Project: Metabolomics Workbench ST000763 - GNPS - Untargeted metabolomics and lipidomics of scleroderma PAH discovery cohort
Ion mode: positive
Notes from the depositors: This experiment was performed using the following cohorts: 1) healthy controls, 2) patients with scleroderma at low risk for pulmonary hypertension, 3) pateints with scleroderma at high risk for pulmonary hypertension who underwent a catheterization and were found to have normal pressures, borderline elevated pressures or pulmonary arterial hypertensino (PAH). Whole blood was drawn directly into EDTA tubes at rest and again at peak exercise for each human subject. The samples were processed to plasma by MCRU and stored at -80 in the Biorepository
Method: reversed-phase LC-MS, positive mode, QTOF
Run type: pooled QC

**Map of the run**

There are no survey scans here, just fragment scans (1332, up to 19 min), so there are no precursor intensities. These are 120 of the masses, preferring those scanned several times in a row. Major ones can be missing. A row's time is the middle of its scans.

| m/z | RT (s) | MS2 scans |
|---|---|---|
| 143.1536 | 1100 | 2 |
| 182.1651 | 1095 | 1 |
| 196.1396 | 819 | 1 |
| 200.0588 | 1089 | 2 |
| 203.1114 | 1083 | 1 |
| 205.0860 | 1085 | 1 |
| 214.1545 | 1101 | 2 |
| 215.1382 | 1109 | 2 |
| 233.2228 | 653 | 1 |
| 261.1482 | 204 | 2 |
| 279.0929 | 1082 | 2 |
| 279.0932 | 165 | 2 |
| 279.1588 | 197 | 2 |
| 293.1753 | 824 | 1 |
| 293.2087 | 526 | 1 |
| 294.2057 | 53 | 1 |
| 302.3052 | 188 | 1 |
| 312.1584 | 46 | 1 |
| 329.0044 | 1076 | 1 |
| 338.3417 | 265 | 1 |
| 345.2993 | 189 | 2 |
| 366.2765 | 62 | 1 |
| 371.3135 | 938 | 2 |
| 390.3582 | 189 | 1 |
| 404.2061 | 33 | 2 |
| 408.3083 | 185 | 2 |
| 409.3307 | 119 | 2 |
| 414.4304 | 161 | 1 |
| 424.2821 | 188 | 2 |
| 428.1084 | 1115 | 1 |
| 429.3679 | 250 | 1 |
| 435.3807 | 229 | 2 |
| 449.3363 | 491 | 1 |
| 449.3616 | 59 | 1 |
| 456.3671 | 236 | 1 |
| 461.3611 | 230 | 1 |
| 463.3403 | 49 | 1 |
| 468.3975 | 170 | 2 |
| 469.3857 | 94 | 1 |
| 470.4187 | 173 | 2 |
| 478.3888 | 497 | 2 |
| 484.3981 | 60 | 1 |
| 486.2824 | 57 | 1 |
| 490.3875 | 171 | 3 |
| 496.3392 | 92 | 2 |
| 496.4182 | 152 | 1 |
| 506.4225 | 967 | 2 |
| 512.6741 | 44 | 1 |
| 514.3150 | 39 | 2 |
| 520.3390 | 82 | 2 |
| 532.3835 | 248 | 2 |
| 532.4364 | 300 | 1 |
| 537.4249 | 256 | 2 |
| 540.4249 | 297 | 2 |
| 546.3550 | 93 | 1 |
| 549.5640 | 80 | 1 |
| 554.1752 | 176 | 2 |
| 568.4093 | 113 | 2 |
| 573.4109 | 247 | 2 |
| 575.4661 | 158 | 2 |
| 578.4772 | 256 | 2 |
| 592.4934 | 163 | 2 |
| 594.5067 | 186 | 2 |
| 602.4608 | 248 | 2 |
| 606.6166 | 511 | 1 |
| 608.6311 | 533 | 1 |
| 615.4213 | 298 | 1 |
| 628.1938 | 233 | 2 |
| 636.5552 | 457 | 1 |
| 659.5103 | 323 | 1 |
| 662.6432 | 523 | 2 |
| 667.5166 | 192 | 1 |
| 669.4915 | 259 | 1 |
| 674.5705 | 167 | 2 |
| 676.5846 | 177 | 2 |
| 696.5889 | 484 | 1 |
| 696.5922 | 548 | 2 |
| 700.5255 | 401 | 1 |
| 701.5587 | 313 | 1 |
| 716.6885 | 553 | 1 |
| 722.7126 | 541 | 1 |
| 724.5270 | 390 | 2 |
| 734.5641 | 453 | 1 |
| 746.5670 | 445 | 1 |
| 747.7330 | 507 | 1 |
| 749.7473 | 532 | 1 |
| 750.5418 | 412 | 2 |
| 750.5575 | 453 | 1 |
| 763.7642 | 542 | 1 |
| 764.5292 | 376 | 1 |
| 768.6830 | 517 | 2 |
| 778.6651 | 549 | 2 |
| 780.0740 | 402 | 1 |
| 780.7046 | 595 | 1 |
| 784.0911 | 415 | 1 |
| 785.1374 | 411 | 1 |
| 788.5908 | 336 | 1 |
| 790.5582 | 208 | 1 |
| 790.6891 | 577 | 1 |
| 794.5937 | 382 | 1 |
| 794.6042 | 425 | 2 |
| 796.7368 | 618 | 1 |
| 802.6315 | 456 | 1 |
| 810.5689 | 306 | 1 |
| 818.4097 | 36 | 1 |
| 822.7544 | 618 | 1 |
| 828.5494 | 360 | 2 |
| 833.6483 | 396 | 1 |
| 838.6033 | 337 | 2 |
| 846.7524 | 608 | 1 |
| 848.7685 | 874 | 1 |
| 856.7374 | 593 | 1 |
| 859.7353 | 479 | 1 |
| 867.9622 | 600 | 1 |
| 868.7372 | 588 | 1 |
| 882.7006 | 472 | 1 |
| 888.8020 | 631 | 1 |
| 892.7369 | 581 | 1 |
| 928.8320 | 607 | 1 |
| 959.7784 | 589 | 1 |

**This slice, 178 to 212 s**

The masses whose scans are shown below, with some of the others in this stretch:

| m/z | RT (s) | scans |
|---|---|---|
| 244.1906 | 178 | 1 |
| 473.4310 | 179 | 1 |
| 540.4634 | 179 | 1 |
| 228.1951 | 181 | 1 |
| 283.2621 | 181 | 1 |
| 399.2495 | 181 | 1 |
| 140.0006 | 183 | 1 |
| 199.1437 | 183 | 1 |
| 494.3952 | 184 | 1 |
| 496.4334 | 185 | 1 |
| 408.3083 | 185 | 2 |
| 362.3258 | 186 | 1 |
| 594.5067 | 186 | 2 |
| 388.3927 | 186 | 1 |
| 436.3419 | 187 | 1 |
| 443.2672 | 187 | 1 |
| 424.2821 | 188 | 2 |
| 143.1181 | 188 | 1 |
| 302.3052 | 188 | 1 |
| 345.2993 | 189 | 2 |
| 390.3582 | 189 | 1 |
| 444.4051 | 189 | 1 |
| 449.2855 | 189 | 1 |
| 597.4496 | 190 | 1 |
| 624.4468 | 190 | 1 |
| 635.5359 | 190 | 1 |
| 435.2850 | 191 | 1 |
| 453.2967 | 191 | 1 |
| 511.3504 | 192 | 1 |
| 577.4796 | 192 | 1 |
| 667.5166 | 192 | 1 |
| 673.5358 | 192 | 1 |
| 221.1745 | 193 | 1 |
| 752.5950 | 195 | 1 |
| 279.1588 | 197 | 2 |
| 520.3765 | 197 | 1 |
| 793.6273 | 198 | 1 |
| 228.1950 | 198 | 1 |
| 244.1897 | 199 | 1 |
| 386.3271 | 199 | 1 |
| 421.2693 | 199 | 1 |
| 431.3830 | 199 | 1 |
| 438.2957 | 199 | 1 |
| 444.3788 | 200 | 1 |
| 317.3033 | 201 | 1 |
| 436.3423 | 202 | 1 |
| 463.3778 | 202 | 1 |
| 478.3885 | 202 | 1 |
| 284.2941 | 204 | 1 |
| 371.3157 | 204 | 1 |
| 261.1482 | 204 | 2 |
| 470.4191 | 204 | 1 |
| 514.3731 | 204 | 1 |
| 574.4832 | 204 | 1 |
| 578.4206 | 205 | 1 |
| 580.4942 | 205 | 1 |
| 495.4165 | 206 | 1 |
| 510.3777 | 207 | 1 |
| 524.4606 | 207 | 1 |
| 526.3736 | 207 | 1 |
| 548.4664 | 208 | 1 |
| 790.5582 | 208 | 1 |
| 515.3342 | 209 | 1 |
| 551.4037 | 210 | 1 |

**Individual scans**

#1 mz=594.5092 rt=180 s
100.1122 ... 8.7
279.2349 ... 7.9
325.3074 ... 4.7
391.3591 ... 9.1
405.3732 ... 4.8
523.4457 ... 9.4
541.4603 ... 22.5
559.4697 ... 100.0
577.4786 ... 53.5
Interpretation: Ion formula probably C36H68NO5+. This ion alone may not settle the call.

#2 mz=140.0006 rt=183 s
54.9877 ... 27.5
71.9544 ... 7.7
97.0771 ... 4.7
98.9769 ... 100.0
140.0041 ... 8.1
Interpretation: Likely inorganic or metal-containing ion.

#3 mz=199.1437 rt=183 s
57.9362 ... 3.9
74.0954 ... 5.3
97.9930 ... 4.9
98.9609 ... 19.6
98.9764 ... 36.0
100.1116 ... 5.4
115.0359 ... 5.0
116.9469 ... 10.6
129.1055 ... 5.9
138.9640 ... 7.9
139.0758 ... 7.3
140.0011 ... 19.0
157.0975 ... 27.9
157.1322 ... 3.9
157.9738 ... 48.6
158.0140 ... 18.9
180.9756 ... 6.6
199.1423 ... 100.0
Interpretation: Mass differences fit C3H6 to 157.0975. Low-mass fragments fit 100.1116 C6H14N+.

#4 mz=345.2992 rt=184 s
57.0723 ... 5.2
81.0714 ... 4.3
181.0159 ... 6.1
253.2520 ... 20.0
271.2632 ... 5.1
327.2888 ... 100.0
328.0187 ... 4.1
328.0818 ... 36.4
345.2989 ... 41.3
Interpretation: C20H41O4+; most likely C20H40O4 as [M+H]+. No structure assigned. A better scan would help confirm this.
Peak formulas, by exact mass: 253.2520 C17H33O+ (loss of C3H8O3) | 271.2632 C17H35O2+ (loss of C3H6O2) | 327.2888 C20H39O3+ (loss of H2O) | 345.2989 precursor

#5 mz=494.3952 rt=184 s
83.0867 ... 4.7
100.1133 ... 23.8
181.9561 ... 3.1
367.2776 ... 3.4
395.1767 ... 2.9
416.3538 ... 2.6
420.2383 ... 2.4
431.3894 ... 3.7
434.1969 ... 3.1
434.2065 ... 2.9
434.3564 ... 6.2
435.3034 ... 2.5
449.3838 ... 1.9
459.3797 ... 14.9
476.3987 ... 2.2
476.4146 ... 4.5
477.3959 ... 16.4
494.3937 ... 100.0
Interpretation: Low-mass fragments fit 100.1133 C6H14N+, 83.0867 C6H11+.

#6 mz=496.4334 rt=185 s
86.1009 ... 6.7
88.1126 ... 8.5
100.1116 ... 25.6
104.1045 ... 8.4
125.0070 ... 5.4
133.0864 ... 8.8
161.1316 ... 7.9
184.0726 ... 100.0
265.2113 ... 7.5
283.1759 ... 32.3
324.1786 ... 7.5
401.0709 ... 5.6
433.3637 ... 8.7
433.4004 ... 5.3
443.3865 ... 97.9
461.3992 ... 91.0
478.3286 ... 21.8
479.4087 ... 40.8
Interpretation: Mass differences fit NH3 to 479.4087, H2O + NH3 to 461.3992. Low-mass fragments fit 133.0864 C6H13O3+, 100.1116 C6H14N+, 88.1126 C5H14N+.

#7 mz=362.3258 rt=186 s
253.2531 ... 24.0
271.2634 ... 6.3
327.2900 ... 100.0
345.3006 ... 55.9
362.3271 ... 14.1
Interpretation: Elutes with scan 4, and the two masses fit one molecule, C20H40O4, as [M+H]+ there and [M+NH4]+ here. Likely the lipid MG 17:0 (C20H40O4, [M+NH4]+).
Peak formulas, by exact mass: 253.2531 C17H33O+ | 271.2634 C17H35O2+ (loss of C3H9NO2) | 327.2900 C20H39O3+ (loss of H2O + NH3) | 345.3006 C20H41O4+ (loss of NH3) | 362.3271 precursor

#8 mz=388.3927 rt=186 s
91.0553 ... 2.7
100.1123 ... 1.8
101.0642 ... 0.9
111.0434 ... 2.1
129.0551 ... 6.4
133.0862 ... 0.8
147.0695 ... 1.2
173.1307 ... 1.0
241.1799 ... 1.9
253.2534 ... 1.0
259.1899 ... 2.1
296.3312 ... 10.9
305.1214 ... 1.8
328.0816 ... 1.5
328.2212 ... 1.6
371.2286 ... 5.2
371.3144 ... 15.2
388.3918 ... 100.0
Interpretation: Composition C27H50N+; not identified further.

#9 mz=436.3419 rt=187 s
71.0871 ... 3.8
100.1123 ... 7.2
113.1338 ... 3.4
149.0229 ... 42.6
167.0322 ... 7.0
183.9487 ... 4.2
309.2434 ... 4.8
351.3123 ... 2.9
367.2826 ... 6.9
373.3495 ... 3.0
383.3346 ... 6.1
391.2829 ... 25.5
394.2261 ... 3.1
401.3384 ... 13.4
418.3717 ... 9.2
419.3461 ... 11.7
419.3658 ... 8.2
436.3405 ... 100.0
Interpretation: Ion formula probably C26H46NO4+. A better scan would help confirm this.
Peak formulas, by exact mass: 100.1123 C6H14N+ | 149.0229 C8H5O3+ | 309.2434 C19H33O3+ | 391.2829 C24H39O4+ (loss of C2H7N) | 436.3405 precursor
Structure candidates for C26H42O4 [M+NH4]+, most likely first: Diisononyl phthalate, CC(C)CCCCCCOC(=O)c1ccccc1C(=O)OCCCCCCC(C)C (8%) | Octyl decyl phthalate, CCCCCCCCCCOC(=O)c1ccccc1C(=O)OCCCCCCCC (5%) | Dinonyl phthalate, CCCCCCCCCOC(=O)c1ccccc1C(=O)OCCCCCCCCC (4%) | 2-(16-methylheptadecan-7-yloxycarbonyl)benzoic acid, CCCCCCC(CCCCCCCCC(C)C)OC(=O)c1ccccc1C(=O)O (3%) | something else (80%)

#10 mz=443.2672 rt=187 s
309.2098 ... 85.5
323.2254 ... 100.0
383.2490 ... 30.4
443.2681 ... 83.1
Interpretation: Mass differences fit C2H4O2 to 383.2490. Candidate ion formulas, none certain: C20H45O6P2+ 0.22.

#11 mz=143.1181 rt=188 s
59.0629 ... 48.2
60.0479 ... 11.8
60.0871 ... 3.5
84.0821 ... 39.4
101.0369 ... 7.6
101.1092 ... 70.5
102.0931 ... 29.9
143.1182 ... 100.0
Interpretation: Ion formula probably C7H15N2O+. This spectrum alone may not be enough to confirm it.

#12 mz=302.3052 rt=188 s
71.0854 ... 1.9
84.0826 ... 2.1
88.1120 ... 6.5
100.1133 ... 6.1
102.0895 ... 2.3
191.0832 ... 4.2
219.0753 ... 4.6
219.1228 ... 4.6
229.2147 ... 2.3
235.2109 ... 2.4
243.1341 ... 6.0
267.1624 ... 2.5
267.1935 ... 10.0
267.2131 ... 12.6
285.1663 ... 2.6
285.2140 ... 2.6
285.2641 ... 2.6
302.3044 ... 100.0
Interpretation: Ion formula probably C18H40NO2+.

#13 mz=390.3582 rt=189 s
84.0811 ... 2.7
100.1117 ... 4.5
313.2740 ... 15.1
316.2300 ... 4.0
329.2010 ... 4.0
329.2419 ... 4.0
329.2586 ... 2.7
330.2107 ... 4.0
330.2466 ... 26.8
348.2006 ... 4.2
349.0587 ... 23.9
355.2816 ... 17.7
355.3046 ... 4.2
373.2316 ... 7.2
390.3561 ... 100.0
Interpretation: Low-mass fragments fit 100.1117 C6H14N+, 84.0811 C5H10N+.

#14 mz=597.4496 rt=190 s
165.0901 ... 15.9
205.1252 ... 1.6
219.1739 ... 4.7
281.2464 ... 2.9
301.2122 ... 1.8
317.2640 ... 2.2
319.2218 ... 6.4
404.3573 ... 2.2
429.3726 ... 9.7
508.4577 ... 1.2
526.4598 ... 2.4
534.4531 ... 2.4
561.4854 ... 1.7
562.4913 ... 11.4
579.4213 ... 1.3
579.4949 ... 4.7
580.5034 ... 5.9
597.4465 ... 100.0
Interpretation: Ion formula probably C36H62NaO5+. This ion alone may not settle the call.

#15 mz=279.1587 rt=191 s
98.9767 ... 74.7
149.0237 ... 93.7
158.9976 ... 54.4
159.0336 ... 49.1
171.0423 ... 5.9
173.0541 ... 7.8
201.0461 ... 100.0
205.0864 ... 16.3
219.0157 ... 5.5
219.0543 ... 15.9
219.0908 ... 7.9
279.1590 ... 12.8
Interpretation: Reads as calcium adduct ion (CaC10H27N2O4+).

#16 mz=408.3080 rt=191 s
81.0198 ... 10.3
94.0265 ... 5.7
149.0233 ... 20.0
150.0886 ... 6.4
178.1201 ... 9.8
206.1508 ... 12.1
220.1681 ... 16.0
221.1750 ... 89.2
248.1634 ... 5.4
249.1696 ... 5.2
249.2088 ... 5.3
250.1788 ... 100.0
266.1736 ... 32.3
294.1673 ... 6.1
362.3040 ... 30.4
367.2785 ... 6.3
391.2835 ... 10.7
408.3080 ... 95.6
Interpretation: Mass differences fit NH3 to 391.2835, CH2O2 to 362.3040. Candidate ion formulas, none certain: C22H43NNaO4+ 0.10.

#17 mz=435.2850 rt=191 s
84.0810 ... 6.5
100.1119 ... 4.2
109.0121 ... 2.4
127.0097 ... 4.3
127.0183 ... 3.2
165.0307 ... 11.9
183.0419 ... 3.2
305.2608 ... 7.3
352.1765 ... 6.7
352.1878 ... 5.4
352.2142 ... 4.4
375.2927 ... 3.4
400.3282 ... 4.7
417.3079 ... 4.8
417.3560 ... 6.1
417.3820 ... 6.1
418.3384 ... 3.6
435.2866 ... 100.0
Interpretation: Low-mass fragments fit 100.1119 C6H14N+, 84.0810 C5H10N+.

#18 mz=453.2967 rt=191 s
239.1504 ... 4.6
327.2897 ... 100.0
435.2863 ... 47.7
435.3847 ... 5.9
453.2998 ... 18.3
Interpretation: C22H46O7P+; most likely C22H45O7P as [M+H]+. No structure assigned.
Peak formulas, by exact mass: 327.2897 C20H39O3+ | 435.2863 C22H44O6P+ (loss of H2O) | 453.2998 precursor
Structure candidates for C22H45O7P [M+H]+, most likely first: CCCCCCCCCCCCCCCCC(=O)OCC(O)COP(=O)(OC)OC (in silico) (15%) | something else (85%)

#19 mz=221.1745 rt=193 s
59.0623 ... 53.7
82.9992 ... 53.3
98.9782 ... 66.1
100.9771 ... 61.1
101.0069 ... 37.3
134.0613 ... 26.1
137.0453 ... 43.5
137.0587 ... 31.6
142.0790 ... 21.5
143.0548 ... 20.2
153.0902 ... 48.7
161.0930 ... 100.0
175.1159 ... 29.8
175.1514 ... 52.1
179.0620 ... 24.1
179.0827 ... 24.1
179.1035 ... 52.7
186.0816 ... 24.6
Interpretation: No annotation.

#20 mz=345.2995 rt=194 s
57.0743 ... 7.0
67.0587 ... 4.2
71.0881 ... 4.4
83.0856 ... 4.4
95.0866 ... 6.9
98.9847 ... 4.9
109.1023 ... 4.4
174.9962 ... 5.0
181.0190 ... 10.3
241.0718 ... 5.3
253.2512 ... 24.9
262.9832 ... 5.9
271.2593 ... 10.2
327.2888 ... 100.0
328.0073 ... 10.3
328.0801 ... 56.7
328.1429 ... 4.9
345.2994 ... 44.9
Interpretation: Elutes with scan 7, and the two masses fit one molecule, C20H40O4, as [M+NH4]+ there and [M+H]+ here. The ion is then C20H41O4+.

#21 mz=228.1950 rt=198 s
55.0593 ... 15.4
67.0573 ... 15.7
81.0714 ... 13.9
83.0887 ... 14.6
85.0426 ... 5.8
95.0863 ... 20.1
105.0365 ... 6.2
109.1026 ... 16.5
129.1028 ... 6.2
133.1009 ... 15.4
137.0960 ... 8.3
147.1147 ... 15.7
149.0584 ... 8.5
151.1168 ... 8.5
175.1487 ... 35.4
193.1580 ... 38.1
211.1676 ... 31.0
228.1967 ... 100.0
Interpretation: Composition C13H26NO2+; not identified further. A better scan would help confirm this.

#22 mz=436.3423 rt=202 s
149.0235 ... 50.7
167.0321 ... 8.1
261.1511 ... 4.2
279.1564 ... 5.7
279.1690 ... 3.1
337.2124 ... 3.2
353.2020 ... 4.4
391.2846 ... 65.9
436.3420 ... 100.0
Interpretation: Ion formula probably C26H46NO4+. Likely class: Benzene and substituted derivatives. A better scan would help confirm this.
Peak formulas, by exact mass: 149.0235 C8H5O3+ | 391.2846 C24H39O4+ (loss of C2H7N) | 436.3420 precursor
Structure candidates for C26H42O4 [M+NH4]+, most likely first: Diisononyl phthalate, CC(C)CCCCCCOC(=O)c1ccccc1C(=O)OCCCCCCC(C)C (18%) | Dinonyl phthalate, CCCCCCCCCOC(=O)c1ccccc1C(=O)OCCCCCCCCC (6%) | Octyl decyl phthalate, CCCCCCCCCCOC(=O)c1ccccc1C(=O)OCCCCCCCC (4%) | 2-octadecoxycarbonylbenzoic acid, CCCCCCCCCCCCCCCCCCOC(=O)c1ccccc1C(=O)O (3%) | 2-(11-methylheptadecoxycarbonyl)benzoic acid, CCCCCCC(C)CCCCCCCCCCOC(=O)c1ccccc1C(=O)O (3%) | something else (66%)

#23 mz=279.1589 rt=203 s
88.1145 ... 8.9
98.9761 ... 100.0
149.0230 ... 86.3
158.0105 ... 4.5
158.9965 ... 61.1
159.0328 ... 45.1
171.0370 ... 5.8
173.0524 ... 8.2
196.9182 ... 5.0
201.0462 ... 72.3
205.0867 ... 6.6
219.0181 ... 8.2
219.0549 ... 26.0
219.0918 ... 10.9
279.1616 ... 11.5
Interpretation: Reads as calcium adduct ion (CaC10H27N2O4+).

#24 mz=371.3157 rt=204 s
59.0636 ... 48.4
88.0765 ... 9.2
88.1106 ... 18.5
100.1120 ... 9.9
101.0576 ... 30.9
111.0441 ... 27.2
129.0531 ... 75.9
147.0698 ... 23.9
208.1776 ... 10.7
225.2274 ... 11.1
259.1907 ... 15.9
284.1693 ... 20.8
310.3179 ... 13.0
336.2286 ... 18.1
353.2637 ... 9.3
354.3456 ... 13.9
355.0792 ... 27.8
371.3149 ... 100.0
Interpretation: Ion formula probably C22H43O4+.

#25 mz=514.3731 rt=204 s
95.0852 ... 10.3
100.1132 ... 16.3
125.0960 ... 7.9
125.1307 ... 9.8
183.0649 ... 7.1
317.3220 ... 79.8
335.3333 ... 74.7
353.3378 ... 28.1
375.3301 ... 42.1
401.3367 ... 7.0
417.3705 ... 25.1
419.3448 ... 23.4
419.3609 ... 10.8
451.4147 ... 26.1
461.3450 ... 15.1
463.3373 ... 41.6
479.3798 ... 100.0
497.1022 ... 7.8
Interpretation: Ion formula probably C28H52NO7+.

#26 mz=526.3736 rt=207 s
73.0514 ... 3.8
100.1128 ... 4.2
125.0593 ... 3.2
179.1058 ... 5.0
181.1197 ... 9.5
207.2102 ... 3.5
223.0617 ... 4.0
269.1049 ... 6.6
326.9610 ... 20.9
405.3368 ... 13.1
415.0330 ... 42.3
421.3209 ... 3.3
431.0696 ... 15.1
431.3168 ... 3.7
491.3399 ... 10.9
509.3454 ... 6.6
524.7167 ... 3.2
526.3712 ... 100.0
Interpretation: Mass differences fit H2O + NH3 to 491.3399. Low-mass fragments fit 100.1128 C6H14N+.

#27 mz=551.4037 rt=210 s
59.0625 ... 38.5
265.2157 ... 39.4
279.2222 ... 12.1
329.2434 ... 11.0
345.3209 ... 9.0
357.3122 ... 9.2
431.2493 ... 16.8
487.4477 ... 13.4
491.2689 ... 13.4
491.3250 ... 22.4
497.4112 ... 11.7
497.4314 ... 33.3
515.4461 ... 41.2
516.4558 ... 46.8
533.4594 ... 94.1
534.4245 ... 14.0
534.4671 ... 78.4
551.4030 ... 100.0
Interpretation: No confident match or formula.

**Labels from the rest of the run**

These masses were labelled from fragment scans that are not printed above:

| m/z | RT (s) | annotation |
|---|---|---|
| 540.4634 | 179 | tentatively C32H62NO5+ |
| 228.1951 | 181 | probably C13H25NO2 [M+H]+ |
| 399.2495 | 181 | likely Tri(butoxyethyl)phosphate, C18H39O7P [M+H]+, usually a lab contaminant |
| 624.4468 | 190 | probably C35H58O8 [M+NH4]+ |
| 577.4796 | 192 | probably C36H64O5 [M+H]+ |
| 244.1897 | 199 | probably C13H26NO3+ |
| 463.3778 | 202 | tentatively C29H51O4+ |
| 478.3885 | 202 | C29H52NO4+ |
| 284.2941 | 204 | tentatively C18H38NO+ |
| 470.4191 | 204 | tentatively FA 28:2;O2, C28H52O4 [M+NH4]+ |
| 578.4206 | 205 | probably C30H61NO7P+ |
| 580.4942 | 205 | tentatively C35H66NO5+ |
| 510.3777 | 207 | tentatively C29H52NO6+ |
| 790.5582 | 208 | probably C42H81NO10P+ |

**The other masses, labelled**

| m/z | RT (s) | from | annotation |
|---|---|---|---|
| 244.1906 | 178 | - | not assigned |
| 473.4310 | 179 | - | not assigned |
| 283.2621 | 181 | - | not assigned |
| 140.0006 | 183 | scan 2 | probably an inorganic or metal-containing ion |
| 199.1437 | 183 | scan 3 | not assigned |
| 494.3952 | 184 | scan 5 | not assigned |
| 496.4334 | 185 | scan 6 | not assigned |
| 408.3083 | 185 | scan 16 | not assigned |
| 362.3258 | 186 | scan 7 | likely MG 17:0, C20H40O4 [M+NH4]+ |
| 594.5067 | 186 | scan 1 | tentatively C36H68NO5+ |
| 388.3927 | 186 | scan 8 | probably C27H50N+ |
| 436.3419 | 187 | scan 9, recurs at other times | tentatively C26H46NO4+ (perhaps background, or a peak's tail) |
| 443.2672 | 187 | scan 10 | not assigned |
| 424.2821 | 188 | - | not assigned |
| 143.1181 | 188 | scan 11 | tentatively C7H15N2O+ |
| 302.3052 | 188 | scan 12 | tentatively C18H40NO2+ |
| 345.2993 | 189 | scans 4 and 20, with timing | probably [M+H]+ of the molecule that gives 362.3258 (likely MG 17:0) |
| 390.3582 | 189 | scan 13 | not assigned |
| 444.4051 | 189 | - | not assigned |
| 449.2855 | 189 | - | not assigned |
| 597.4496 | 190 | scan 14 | tentatively C36H62NaO5+ |
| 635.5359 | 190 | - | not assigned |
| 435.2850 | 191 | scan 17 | not assigned |
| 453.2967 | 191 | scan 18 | probably C22H45O7P [M+H]+ |
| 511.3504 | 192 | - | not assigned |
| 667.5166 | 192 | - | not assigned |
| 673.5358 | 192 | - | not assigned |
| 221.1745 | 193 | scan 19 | not assigned |
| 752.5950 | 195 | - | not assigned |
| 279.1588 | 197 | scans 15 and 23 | probably a calcium adduct ion |
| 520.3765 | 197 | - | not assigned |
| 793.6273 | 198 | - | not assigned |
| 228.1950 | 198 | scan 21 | probably C13H26NO2+ |
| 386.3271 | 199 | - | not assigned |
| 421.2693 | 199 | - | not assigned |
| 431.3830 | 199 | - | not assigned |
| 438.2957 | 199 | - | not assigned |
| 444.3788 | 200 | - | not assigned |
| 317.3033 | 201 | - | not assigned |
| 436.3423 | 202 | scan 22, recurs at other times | tentatively C26H46NO4+ (perhaps background, or a peak's tail) |
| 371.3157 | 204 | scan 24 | tentatively C22H43O4+ |
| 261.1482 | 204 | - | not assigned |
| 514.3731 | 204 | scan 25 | tentatively C28H52NO7+ |
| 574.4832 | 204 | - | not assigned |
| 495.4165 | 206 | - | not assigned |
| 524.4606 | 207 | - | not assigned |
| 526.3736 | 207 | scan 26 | not assigned |
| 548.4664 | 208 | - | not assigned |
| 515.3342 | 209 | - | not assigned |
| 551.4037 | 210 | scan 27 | not assigned |

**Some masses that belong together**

- At 186 s, 2 masses probably come from one molecule, likely MG 17:0 (C20H40O4): 362.3258 [M+NH4]+ and 345.2993 [M+H]+.